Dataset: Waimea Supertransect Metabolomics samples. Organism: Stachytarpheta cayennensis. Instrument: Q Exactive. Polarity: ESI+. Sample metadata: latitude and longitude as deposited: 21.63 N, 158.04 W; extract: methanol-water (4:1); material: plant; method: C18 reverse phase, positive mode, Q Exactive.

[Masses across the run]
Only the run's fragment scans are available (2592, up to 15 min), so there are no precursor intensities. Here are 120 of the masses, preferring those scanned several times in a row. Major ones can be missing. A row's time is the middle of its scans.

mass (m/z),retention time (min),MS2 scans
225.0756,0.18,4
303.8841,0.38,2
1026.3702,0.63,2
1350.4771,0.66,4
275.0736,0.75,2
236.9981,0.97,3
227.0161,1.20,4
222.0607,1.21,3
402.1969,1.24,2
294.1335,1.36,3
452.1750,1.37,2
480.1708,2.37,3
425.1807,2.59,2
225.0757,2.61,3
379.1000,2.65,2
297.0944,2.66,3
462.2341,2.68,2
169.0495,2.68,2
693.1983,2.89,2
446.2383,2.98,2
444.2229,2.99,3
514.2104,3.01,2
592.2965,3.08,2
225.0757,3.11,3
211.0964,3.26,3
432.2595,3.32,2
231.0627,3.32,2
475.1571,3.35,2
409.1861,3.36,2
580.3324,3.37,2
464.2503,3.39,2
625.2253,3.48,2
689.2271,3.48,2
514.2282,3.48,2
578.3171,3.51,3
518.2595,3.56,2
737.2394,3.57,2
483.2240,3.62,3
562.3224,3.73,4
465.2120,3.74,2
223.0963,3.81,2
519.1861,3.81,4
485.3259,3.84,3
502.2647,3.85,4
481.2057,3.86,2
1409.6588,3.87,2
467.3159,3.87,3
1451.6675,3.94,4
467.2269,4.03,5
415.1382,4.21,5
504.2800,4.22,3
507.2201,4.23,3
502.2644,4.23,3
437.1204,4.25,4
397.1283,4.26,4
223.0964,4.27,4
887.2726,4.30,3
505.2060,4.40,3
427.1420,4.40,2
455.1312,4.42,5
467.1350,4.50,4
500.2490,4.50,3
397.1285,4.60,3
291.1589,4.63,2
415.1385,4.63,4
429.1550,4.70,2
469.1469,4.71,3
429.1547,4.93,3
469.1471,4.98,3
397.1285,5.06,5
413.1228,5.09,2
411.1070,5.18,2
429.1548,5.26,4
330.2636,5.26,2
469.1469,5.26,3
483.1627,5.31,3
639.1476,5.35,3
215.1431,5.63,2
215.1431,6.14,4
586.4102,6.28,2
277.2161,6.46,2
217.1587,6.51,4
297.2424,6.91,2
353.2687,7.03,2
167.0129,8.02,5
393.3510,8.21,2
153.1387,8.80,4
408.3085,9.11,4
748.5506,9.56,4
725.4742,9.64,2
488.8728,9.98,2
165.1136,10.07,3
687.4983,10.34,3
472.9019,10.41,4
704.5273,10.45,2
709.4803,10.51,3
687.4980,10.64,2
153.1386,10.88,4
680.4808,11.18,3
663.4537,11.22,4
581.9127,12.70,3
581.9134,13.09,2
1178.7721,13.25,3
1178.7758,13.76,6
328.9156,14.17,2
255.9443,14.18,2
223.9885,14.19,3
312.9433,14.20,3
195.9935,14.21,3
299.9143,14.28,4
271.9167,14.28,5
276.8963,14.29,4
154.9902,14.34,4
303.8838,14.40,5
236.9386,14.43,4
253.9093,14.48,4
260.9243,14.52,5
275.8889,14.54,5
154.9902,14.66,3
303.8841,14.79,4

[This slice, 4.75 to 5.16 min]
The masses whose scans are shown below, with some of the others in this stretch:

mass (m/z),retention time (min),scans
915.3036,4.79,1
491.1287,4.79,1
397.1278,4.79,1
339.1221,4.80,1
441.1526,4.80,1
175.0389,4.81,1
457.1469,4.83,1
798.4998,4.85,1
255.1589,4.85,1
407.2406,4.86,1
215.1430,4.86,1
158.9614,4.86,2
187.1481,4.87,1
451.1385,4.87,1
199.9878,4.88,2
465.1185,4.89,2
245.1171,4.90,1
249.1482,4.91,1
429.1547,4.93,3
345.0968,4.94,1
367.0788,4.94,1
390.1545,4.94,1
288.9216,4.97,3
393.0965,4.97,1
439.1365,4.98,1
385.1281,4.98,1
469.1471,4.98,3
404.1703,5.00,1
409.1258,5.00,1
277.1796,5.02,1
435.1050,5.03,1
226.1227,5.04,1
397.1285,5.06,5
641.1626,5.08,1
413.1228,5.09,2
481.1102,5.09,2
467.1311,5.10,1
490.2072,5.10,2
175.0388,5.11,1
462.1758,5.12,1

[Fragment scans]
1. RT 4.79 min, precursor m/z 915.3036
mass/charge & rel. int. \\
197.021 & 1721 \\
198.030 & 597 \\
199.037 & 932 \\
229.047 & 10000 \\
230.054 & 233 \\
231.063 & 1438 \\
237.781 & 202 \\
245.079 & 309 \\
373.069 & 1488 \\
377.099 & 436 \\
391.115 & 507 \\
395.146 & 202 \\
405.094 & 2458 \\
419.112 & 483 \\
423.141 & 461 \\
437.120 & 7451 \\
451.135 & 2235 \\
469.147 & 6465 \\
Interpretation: Best ion formula, uncertain: C46H52NaO18+. (p = 0.80).
Peak formulas, by exact mass: 197.021 C10H6NaO3+; 199.037 C10H8NaO3+; 229.047 C11H10NaO4+; 231.063 C11H12NaO4+; 373.069 C20H14NaO6+; 377.099 C20H18NaO6+; 391.115 C21H20NaO6+; 405.094 C21H18NaO7+; 423.141 C22H24NaO7+; 437.120 C22H22NaO8+; 451.135 C32H19O3+; 469.147 C23H26NaO9+

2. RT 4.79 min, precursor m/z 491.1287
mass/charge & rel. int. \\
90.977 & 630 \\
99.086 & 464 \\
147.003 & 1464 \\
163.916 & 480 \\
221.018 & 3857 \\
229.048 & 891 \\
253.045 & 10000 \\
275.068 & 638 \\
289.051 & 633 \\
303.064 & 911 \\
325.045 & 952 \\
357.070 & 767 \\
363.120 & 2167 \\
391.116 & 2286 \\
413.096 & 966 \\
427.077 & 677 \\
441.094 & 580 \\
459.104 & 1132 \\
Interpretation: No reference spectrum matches. Formula: undetermined. Losses from the precursor: CH4O to 459.104.

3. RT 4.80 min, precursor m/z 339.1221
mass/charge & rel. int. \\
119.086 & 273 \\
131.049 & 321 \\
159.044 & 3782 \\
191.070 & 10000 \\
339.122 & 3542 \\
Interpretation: The ion is C20H19O5+. (p = 0.99).
Peak formulas, by exact mass: 159.044 C10H7O2+; 191.070 C11H11O3+; 339.122 C20H19O5+ precursor

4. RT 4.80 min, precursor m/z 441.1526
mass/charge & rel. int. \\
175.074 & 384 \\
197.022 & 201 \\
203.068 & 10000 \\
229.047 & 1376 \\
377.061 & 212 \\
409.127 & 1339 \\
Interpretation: Best ion formula, uncertain: C22H26NaO8+. This scan alone may not settle the call. (p = 0.58).
Peak formulas, by exact mass: 203.068 C10H12NaO3+; 229.047 C11H10NaO4+; 409.127 C21H22NaO7+ (CH4O lost)

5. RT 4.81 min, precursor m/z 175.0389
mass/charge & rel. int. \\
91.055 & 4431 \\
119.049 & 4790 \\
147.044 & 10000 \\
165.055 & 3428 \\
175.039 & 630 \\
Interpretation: The ion is C10H7O3+. (p = 1.00).
Peak formulas, by exact mass: 91.055 C7H7+ (C3O3 lost); 119.049 C8H7O+ (C2O2 lost); 147.044 C9H7O2+ (CO lost); 175.039 C10H7O3+ precursor

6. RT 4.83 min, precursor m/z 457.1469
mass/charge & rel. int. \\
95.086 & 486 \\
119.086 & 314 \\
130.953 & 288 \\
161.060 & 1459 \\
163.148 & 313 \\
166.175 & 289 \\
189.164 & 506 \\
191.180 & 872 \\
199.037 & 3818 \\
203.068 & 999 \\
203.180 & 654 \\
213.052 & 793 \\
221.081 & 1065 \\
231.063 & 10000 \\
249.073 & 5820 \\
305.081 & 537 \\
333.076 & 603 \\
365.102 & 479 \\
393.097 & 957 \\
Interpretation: C22H26NaO9+; most likely C22H26O9 as [M+Na]+. No structure assigned. (p = 0.80).
Peak formulas, by exact mass: 95.086 C7H11+; 161.060 C10H9O2+; 189.164 C14H21+; 191.180 C14H23+; 199.037 C10H8NaO3+; 203.068 C10H12NaO3+; 203.180 C15H23+; 213.052 C11H10NaO3+; 221.081 C12H13O4+; 231.063 C11H12NaO4+; 249.073 C11H14NaO5+; 305.081 C19H13O4+; 333.076 C20H13O5+; 365.102 C21H17O6+

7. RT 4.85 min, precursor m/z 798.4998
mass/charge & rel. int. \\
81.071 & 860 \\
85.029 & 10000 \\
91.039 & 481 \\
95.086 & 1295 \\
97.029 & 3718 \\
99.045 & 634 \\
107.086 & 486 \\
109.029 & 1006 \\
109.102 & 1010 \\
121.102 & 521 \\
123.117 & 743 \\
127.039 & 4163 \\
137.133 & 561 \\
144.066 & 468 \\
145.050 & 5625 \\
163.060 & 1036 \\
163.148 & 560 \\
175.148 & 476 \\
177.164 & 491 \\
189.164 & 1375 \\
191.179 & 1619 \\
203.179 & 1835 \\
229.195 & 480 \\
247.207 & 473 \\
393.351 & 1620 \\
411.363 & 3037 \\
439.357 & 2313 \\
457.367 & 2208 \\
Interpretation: C42H72NO13+; most likely C42H68O13 as [M+NH4]+. No structure assigned. (p = 0.99). Likely class: Prenol lipids.
Structure candidates for C42H68O13 [M+NH4]+, most likely first: CC1(C)CCC2(C(=O)O)CCC3(C)C(=CCC4C5(C)CCC(OC6OC(CO)C(OC7OC(CO)C(O)C(O)C7O)C(O)C6O)C(C)(C)C5CCC43C)C2C1: 0.05; Acutoside a, CC1(C)CCC2(C(=O)O)CCC3(C)C(=CCC4C5(C)CCC(OC6OC(CO)C(O)C(O)C6OC6OC(CO)C(O)C(O)C6O)C(C)(C)C5CCC43C)C2C1: 0.05; CC1(C)CCC2(C(=O)OC3OC(COC4OC(CO)C(O)C(O)C4O)C(O)C(O)C3O)CCC3(C)C(=CCC4C5(C)CCC(O)C(C)(C)C5CCC43C)C2C1: 0.05; CC1(C)CCC2(C(=O)O)CCC3(C)C(=CCC4C5(C)CCC(OC6OC(COC7OC(CO)C(O)C(O)C7O)C(O)C(O)C6O)C(C)(C)C5CCC43C)C2C1: 0.03; none of these: 0.82
Peak formulas, by exact mass: 81.071 C6H9+; 85.029 C4H5O2+; 91.039 C3H7O3+; 95.086 C7H11+; 97.029 C5H5O2+; 99.045 C5H7O2+; 107.086 C8H11+; 109.029 C6H5O2+; 109.102 C8H13+; 121.102 C9H13+; 123.117 C9H15+; 127.039 C6H7O3+; 137.133 C10H17+; 145.050 C6H9O4+; 163.060 C6H11O5+; 163.148 C12H19+; 175.148 C13H19+; 177.164 C13H21+; 189.164 C14H21+; 191.179 C14H23+; 203.179 C15H23+; 229.195 C17H25+; 247.207 C17H27O+; 411.363 C29H47O+; 439.357 C30H47O2+; 457.367 C30H49O3+

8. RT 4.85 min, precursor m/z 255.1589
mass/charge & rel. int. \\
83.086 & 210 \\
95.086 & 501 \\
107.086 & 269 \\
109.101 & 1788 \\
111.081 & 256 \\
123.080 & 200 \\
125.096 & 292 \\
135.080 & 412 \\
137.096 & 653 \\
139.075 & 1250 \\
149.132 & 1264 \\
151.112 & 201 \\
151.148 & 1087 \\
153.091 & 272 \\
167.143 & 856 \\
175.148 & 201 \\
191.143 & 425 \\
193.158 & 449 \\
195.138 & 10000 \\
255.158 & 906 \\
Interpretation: The ion is C14H23O4+. (p = 0.99).
Peak formulas, by exact mass: 95.086 C7H11+; 109.101 C8H13+; 135.080 C9H11O+; 137.096 C9H13O+; 139.075 C8H11O2+; 149.132 C11H17+; 151.148 C11H19+; 167.143 C11H19O+ (C3H4O3 lost); 191.143 C13H19O+ (CH2O2 + H2O lost); 193.158 C13H21O+ (CH2O3 lost); 195.138 C12H19O2+ (C2H4O2 lost); 255.158 C14H23O4+ precursor

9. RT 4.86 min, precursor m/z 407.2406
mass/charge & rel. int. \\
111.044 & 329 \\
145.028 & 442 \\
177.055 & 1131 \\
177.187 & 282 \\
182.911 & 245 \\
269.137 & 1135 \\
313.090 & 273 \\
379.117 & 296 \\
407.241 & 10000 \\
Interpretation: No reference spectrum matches. Tentative formulas, best first: C21H36NaO6+ 0.13. Low-mass fragments fit 111.044 C6H7O2+.

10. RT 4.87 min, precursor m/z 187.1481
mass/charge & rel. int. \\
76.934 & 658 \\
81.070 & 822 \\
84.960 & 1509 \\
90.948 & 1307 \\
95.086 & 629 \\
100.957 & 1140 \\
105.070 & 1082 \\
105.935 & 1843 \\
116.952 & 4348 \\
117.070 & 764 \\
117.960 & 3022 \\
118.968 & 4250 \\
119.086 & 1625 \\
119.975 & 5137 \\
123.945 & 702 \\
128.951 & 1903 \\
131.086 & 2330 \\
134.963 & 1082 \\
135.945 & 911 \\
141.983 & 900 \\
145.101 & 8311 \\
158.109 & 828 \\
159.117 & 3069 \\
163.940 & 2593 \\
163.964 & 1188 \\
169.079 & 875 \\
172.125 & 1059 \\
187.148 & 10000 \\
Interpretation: Best ion formula, uncertain: C14H19+. Some main peaks are unassigned, so the spectrum may be mixed.

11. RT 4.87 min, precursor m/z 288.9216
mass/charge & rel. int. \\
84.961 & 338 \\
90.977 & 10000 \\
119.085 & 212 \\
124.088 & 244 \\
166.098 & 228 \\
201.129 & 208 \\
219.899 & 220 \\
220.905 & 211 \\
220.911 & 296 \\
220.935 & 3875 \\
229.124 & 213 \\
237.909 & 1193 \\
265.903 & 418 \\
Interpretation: Reads as inorganic or metal-containing ion. (p = 0.80)

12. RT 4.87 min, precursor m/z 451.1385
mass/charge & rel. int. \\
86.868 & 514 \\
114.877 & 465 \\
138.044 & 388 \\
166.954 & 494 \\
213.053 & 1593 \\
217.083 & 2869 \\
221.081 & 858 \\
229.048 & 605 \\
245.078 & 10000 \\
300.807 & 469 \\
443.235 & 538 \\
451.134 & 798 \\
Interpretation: C23H24NaO8+; most likely C23H24O8 as [M+Na]+. No structure assigned. (p = 0.86).
Peak formulas, by exact mass: 213.053 C11H10NaO3+; 221.081 C12H13O4+; 229.048 C11H10NaO4+; 245.078 C12H14NaO4+; 451.134 C23H24NaO8+ precursor

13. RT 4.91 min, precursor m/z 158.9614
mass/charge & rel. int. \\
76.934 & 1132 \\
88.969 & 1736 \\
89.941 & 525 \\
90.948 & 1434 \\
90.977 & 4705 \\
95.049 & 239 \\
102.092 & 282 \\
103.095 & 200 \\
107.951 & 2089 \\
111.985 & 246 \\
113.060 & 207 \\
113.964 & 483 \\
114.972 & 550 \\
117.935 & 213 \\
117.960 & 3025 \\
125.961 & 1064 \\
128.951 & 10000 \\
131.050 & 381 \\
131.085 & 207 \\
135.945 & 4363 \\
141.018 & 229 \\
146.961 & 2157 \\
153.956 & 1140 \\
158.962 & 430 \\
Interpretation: Reads as salt cluster ion. (p = 0.80)

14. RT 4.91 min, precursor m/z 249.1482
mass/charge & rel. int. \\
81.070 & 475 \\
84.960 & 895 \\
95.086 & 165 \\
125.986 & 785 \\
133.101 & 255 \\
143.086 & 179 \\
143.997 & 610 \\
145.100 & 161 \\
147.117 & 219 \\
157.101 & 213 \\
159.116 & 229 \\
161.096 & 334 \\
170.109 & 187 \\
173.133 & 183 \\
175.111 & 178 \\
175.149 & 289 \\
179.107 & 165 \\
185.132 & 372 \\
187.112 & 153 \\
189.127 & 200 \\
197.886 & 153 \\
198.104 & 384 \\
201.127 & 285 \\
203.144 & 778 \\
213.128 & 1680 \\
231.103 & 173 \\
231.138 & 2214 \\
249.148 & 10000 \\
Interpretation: C15H21O3+; most likely C15H20O3 as [M+H]+. No structure assigned. (p = 0.82).
Structure candidates for C15H20O3 [M+H]+, most likely first: Cc1cc2c(c(C)c1CCO)C(=O)C(C)(C)C2O: 0.18; Pterosin A, Cc1cc2c(c(C)c1CCO)C(=O)C(C)(CO)C2: 0.14; Onitin, Cc1c(O)c2c(c(C)c1CCO)C(=O)C(C)(C)C2: 0.14; Cc1c(CCO)c(CO)cc2c1CC(C)(C)C2=O: 0.06; Strossmayerin, Cc1c2c(c(O)c3c1CC(C)(CO)C3)COCC2: 0.06; none of these: 0.42
Peak formulas, by exact mass: 81.070 C6H9+; 95.086 C7H11+; 133.101 C10H13+; 143.086 C11H11+; 145.100 C11H13+; 147.117 C11H15+; 157.101 C12H13+ (C3H8O3 lost); 161.096 C11H13O+ (C4H8O2 lost); 173.133 C13H17+ (C2H4O3 lost); 175.111 C12H15O+ (C3H6O2 lost); 175.149 C13H19+ (C2H2O3 lost); 179.107 C11H15O2+ (C4H6O lost); 185.132 C14H17+ (CH2O2 + H2O lost); 187.112 C13H15O+ (C2H6O2 lost); 189.127 C13H17O+ (C2H4O2 lost); 198.104 C14H14O+•; 201.127 C14H17O+ (CH4O2 lost); 203.144 C14H19O+ (CH2O2 lost); 213.128 C15H17O+ (2 H2O lost); 231.138 C15H19O2+ (H2O lost); 249.148 C15H21O3+ precursor

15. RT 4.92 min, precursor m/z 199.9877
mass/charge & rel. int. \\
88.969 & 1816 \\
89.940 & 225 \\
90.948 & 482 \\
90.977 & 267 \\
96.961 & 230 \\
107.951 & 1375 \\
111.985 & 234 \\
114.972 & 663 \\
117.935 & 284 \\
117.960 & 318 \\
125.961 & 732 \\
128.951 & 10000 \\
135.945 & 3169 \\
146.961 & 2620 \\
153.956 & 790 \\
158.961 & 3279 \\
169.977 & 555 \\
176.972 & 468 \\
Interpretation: Reads as inorganic or metal-containing ion. (p = 0.80)

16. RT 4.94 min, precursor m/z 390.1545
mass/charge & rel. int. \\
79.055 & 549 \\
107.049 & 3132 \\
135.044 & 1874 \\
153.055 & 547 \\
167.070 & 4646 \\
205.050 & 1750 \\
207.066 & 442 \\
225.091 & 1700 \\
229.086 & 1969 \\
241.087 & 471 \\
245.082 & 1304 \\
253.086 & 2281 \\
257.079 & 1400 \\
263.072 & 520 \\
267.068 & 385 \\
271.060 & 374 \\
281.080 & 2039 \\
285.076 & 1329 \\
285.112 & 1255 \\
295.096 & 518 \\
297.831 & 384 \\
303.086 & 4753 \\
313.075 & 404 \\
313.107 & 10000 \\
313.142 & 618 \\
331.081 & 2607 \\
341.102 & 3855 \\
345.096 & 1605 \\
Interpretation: The ion is C20H24NO7+. (p = 0.98).
Peak formulas, by exact mass: 79.055 C6H7+; 107.049 C7H7O+; 135.044 C8H7O2+; 153.055 C8H9O3+; 167.070 C9H11O3+; 205.050 C11H9O4+; 207.066 C11H11O4+; 225.091 C15H13O2+; 229.086 C14H13O3+; 241.087 C15H13O3+; 245.082 C14H13O4+; 253.086 C16H13O3+; 281.080 C17H13O4+; 285.076 C16H13O5+; 285.112 C17H17O4+; 303.086 C16H15O6+ (C4H9NO lost); 313.107 C18H17O5+ (C2H7NO2 lost); 331.081 C17H15O7+ (C3H9N lost); 341.102 C19H17O6+; 345.096 C18H17O7+ (C2H7N lost)

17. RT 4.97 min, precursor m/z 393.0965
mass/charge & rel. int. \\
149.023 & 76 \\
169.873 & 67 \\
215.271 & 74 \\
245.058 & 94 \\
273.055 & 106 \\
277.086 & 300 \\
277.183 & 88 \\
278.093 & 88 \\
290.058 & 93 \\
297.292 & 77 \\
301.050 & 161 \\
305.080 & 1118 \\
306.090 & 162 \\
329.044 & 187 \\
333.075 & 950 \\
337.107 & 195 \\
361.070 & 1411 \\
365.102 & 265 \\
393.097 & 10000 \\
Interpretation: Level 4: C22H17O7+.
Peak formulas, by exact mass: 149.023 C8H5O3+; 277.086 C18H13O3+; 305.080 C19H13O4+ (C3H4O3 lost); 306.090 C19H14O4+•; 333.075 C20H13O5+ (C2H4O2 lost); 337.107 C20H17O5+ (C2O2 lost); 361.070 C21H13O6+ (CH4O lost); 365.102 C21H17O6+ (CO lost); 393.097 C22H17O7+ precursor

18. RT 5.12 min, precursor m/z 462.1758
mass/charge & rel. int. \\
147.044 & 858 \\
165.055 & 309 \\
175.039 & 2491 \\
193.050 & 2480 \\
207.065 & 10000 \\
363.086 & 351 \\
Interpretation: Best ion formula, uncertain: C23H28NO9+. (p = 0.80).
Peak formulas, by exact mass: 147.044 C9H7O2+; 175.039 C10H7O3+; 193.050 C10H9O4+; 207.065 C11H11O4+

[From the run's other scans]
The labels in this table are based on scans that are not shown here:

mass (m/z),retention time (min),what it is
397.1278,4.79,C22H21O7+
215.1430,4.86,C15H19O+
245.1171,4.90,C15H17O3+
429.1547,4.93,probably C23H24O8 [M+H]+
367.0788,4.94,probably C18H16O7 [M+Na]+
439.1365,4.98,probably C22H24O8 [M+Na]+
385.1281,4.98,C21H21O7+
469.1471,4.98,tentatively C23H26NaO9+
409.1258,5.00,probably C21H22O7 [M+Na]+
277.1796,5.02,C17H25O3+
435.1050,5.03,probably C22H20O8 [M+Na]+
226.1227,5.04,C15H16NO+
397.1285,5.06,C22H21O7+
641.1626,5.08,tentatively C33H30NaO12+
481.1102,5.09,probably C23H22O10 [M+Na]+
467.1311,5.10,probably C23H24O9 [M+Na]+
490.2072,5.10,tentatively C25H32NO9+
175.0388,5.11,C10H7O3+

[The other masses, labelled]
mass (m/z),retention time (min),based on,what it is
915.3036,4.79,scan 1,tentatively C46H52NaO18+
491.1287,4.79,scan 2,unknown
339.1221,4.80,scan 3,C20H19O5+
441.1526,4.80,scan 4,tentatively C22H26NaO8+
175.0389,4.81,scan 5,C10H7O3+
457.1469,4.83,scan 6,probably C22H26O9 [M+Na]+
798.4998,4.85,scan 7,probably C42H68O13 [M+NH4]+
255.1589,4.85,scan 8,C14H23O4+
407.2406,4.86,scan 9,unknown
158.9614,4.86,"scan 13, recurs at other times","probably a salt cluster ion (perhaps background, or a peak's tail)"
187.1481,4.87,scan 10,tentatively C14H19+ (the spectrum may be mixed)
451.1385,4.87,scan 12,probably C23H24O8 [M+Na]+
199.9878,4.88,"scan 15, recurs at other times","probably an inorganic or metal-containing ion (perhaps background, or a peak's tail)"
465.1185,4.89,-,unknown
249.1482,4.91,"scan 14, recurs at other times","probably C15H20O3 [M+H]+ (perhaps background, or a peak's tail)"
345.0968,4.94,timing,probably [M+H]+ of the molecule that gives 367.0788 (C18H16O7)
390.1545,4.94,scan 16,C20H24NO7+
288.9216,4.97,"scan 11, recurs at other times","probably an inorganic or metal-containing ion (perhaps background, or a peak's tail)"
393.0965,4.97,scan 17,C22H17O7+
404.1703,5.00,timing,probably [M+NH4]+ of the molecule that gives 409.1258 (C21H22O7)
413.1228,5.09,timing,probably [M+H]+ of the molecule that gives 435.1050 (C22H20O8)
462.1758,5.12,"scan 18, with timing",probably [M+NH4]+ of the molecule that gives 467.1311 (C23H24O9)

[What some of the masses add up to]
- At 4.94 min, 2 masses probably come from one molecule, C18H16O7: 367.0788 [M+Na]+ and 345.0968 [M+H]+.
- At 5.00 min, 2 masses probably come from one molecule, C21H22O7: 409.1258 [M+Na]+ and 404.1703 [M+NH4]+.
- At 5.03 min, 2 masses probably come from one molecule, C22H20O8: 435.1050 [M+Na]+ and 413.1228 [M+H]+.
- At 5.10 min, 2 masses probably come from one molecule, C23H24O9: 467.1311 [M+Na]+ and 462.1758 [M+NH4]+.